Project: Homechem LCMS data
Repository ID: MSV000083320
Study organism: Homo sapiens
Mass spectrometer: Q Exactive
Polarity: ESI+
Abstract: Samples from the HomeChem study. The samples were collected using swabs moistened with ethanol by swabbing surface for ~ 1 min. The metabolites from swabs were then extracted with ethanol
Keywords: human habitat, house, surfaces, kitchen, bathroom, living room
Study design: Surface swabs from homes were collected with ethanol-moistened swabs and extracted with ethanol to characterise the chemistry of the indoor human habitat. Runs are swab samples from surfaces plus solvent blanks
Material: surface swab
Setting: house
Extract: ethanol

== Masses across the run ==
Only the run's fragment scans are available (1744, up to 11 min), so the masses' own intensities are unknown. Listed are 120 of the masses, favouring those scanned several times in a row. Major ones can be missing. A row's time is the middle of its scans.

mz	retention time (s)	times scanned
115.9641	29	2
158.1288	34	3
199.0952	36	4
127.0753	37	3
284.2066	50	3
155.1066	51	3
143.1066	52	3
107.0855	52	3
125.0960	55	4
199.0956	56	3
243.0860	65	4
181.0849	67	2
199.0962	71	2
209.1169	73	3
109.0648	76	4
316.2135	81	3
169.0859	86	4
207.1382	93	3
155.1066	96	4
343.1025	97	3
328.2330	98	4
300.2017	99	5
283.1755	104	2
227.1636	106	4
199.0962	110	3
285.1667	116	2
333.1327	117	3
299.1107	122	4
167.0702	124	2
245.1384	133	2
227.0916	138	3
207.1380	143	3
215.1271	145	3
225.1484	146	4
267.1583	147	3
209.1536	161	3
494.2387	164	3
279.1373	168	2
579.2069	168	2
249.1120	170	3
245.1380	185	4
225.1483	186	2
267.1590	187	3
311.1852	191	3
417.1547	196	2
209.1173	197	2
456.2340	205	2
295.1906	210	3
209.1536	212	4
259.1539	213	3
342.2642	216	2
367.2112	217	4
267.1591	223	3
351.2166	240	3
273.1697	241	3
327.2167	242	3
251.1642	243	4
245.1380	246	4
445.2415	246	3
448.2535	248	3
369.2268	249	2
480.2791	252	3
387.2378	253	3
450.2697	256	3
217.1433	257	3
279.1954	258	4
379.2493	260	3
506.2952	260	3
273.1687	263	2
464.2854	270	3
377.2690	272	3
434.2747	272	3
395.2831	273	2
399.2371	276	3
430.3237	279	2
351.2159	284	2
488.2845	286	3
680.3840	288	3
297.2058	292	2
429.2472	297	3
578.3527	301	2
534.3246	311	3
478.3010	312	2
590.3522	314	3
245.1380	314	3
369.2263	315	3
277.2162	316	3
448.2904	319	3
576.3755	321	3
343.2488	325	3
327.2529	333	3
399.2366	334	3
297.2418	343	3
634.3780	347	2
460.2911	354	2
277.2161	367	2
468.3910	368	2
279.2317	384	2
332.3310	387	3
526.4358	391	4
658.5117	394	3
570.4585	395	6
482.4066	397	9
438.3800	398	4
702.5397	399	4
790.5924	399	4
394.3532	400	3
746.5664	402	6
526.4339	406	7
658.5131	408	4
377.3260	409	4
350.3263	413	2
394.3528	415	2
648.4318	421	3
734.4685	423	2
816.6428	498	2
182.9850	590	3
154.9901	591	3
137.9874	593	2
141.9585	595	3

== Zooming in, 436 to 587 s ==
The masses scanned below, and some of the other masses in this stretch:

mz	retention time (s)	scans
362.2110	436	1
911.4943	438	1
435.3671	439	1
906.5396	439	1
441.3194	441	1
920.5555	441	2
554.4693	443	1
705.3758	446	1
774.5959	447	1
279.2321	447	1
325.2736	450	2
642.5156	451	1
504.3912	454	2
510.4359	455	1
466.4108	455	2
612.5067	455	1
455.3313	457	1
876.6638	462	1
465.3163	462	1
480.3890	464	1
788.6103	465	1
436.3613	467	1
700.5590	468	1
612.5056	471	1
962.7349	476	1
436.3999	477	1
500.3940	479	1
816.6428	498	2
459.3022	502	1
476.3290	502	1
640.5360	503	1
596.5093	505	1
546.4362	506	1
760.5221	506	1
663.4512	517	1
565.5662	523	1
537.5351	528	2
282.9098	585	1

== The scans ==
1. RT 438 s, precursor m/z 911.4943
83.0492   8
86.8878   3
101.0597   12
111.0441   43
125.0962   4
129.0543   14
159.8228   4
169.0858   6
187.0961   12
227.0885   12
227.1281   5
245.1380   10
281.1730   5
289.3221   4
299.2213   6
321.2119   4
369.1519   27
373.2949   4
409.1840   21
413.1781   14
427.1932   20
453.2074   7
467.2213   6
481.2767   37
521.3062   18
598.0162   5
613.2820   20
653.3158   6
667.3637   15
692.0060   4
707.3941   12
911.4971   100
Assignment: By mass alone: 111.0441 C6H7O2+, 101.0597 C5H9O2+, 83.0492 C5H7O+.

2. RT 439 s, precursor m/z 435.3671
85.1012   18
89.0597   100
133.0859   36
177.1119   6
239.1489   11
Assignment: Tentatively CCCCCCCCCCCCCCOCCOCCOCCOCCOCCO or a related isomer (C24H50O6, [M+H]+). Estimated probability 0.57. Class: Organooxygen compounds.

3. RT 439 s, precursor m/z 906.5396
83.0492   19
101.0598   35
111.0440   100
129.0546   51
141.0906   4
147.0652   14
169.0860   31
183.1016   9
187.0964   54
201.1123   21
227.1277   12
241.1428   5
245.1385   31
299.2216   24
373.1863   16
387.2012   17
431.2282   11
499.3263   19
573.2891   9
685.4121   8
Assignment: Tentative composition C45H80NO17+. Estimated probability 0.64.

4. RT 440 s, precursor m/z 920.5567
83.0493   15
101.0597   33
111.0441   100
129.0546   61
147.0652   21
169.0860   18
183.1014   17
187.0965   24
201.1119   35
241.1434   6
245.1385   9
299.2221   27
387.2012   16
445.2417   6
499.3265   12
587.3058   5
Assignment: By mass alone: 129.0546 C6H9O3+, 111.0441 C6H7O2+, 101.0597 C5H9O2+, 83.0493 C5H7O+.

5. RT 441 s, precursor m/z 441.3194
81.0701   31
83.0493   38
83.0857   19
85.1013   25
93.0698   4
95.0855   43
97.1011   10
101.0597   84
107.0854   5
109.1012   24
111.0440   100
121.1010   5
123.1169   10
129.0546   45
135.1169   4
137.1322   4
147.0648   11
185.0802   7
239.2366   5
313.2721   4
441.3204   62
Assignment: Tentative composition C25H45O6+.

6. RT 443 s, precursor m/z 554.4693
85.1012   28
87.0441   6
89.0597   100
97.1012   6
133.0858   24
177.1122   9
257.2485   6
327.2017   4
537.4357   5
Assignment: By mass alone: 133.0858 C6H13O3+, 97.1012 C7H13+, 89.0597 C4H9O2+, 87.0441 C4H7O2+, 85.1012 C6H13+. Possible markers: 133.0858 (polyethylene glycol unit), 89.0597 (polyethylene glycol unit).

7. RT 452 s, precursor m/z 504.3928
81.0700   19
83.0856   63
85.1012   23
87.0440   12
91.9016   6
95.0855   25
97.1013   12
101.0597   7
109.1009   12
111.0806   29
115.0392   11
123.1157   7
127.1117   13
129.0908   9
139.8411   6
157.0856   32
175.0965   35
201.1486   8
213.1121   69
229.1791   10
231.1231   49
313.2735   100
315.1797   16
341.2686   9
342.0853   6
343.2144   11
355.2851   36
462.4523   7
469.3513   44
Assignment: C27H54NO7+; most likely C27H50O7 as [M+NH4]+. No structure assigned. Estimated probability 0.97. Class: Glycerolipids.

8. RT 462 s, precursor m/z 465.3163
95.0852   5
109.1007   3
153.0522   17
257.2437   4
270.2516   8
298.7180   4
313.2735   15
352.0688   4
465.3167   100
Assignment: By mass alone: 109.1007 C8H13+, 95.0852 C7H11+.

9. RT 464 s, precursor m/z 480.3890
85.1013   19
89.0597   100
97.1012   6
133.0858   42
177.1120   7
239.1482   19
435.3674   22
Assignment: Neutral losses: CH3NO to 435.3674. Tentative composition C25H54NO7+. Estimated probability 0.66.

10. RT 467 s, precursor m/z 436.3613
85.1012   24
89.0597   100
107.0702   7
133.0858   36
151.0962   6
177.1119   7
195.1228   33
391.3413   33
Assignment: Neutral losses: CH3NO to 391.3413. C23H50NO6+; most likely C23H46O6 as [M+NH4]+. No structure assigned. Estimated probability 0.80. Class: Carboxylic acids and derivatives.
Structure candidates for C23H46O6 [M+NH4]+, most likely first:
  CCCCCCCCCCCCCCOCCOCCOCCOCCOC=O (in silico): 14%
  none of these: 86%

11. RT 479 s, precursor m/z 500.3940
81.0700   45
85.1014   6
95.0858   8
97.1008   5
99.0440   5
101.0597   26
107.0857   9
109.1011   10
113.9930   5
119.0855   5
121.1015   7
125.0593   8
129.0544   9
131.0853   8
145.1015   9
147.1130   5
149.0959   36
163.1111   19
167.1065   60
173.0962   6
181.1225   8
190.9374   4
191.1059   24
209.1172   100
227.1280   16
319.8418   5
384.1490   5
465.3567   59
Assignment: C28H54NO6+; most likely C28H50O6 as [M+NH4]+. No structure assigned. Estimated probability 0.98.

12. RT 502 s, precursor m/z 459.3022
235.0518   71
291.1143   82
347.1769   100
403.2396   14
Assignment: C28H44O3P+; most likely C28H43O3P as [M+H]+. No structure assigned. Estimated probability 0.90.
Structure candidates for C28H43O3P [M+H]+, most likely first:
  bis(2,4-ditert-butylphenyl) hydrogen phosphite, CC(C)(C)c1ccc(OP(O)Oc2ccc(C(C)(C)C)cc2C(C)(C)C)c(C(C)(C)C)c1: 49%
  bis(3,5-ditert-butylphenyl) hydrogen phosphite, CC(C)(C)c1cc(OP(O)Oc2cc(C(C)(C)C)cc(C(C)(C)C)c2)cc(C(C)(C)C)c1: 3%
  bis(3,4-ditert-butylphenyl) hydrogen phosphite, CC(C)(C)c1ccc(OP(O)Oc2ccc(C(C)(C)C)c(C(C)(C)C)c2)cc1C(C)(C)C: 3%
  none of these: 45%

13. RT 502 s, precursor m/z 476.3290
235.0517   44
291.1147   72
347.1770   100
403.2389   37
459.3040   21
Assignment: Appears at about the same time as scan 12, and the two masses fit one molecule, C28H43O3P, as [M+H]+ there and [M+NH4]+ here. Neutral losses: NH3 to 459.3040. [M+NH4]+ of C28H43O3P; best candidate, uncertain: bis(2,4-ditert-butylphenyl) hydrogen phosphite, CC(C)(C)c1ccc(OP(O)Oc2ccc(C(C)(C)C)cc2C(C)(C)C)c(C(C)(C)C)c1. Estimated probability 0.57. Class: Benzene and substituted derivatives.
Structure candidates for C28H43O3P [M+NH4]+, most likely first:
  bis(2,4-ditert-butylphenyl) hydrogen phosphite, CC(C)(C)c1ccc(OP(O)Oc2ccc(C(C)(C)C)cc2C(C)(C)C)c(C(C)(C)C)c1: 57%
  none of these: 43%

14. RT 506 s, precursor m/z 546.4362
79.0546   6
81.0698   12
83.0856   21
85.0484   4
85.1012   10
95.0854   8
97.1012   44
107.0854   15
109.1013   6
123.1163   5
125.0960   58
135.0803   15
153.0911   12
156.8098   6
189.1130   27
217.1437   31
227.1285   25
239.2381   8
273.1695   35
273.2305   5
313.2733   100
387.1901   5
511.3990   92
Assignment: C30H60NO7+; most likely C30H56O7 as [M+NH4]+. No structure assigned. Estimated probability 1.00. Class: Glycerolipids.
Structure candidates for C30H56O7 [M+NH4]+, most likely first:
  CCCCCCCCCCCCCCCC(=O)OCC(CO)OC(=O)CCCCCCCC(=O)OCC (in silico): 6%
  CCCCCCCCCCCCCCCC(=O)OC(CO)COC(=O)CCCCCCCC(=O)OCC (in silico): 6%
  CCCCCCCCCCCCCCCC(=O)OCC(O)COC(=O)CCCCCCCC(=O)OCC (in silico): 4%
  none of these: 84%

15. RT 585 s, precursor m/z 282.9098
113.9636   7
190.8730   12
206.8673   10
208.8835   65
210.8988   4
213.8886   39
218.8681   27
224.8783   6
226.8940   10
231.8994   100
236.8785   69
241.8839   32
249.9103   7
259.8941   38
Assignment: Likely inorganic or metal-containing ion. Estimated probability 0.80.

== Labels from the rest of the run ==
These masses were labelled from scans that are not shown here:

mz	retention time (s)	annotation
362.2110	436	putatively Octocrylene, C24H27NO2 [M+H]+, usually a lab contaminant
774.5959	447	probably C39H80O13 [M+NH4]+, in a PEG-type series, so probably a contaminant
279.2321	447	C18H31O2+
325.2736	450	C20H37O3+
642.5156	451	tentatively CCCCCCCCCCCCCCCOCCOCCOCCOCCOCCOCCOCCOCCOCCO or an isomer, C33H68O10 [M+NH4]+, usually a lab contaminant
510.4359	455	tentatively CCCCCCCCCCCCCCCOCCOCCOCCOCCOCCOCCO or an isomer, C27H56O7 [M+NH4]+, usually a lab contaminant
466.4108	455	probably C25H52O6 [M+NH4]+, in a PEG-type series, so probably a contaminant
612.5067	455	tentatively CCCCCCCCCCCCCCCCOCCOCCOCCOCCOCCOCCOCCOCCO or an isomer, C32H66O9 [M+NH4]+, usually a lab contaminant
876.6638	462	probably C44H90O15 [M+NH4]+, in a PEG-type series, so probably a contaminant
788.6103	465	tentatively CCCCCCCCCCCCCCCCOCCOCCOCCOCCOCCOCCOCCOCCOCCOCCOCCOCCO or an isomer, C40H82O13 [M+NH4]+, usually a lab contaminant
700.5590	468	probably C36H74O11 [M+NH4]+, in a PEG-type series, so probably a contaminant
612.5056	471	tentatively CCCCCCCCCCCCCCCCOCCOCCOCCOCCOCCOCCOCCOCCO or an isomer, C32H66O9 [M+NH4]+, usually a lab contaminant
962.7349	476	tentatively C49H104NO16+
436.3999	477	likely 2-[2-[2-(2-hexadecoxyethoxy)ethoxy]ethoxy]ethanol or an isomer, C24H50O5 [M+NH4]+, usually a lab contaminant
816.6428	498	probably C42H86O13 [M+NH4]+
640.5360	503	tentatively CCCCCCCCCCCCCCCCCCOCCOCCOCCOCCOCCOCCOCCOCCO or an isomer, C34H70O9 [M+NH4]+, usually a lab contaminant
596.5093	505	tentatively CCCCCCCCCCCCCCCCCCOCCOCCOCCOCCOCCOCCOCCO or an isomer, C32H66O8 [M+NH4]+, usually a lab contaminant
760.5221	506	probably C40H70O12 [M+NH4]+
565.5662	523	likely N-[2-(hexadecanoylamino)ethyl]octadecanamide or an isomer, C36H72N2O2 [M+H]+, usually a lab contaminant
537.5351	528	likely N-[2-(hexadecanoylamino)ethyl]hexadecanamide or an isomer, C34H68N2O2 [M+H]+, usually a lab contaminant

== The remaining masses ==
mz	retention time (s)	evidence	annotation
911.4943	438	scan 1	unknown
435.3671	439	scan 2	tentatively CCCCCCCCCCCCCCOCCOCCOCCOCCOCCO or an isomer, C24H50O6 [M+H]+, usually a lab contaminant
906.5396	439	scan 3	tentatively C45H80NO17+
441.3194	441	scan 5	tentatively C25H45O6+
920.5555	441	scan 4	unknown
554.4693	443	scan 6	unknown
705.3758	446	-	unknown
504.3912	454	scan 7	probably C27H50O7 [M+NH4]+
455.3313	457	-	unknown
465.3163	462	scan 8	unknown
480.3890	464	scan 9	tentatively C25H54NO7+
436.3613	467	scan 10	probably C23H46O6 [M+NH4]+
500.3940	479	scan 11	probably C28H50O6 [M+NH4]+
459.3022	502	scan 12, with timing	probably [M+H]+ of the molecule that gives 476.3290 (C28H43O3P), usually a lab contaminant
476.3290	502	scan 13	tentatively bis(2,4-ditert-butylphenyl) hydrogen phosphite, C28H43O3P [M+NH4]+, usually a lab contaminant
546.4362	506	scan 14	probably C30H56O7 [M+NH4]+
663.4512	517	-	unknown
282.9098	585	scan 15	probably an inorganic or metal-containing ion

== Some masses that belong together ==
- At 502 s, 2 masses probably come from one molecule, tentatively bis(2,4-ditert-butylphenyl) hydrogen phosphite (C28H43O3P), usually a lab contaminant: 476.3290 [M+NH4]+ and 459.3022 [M+H]+.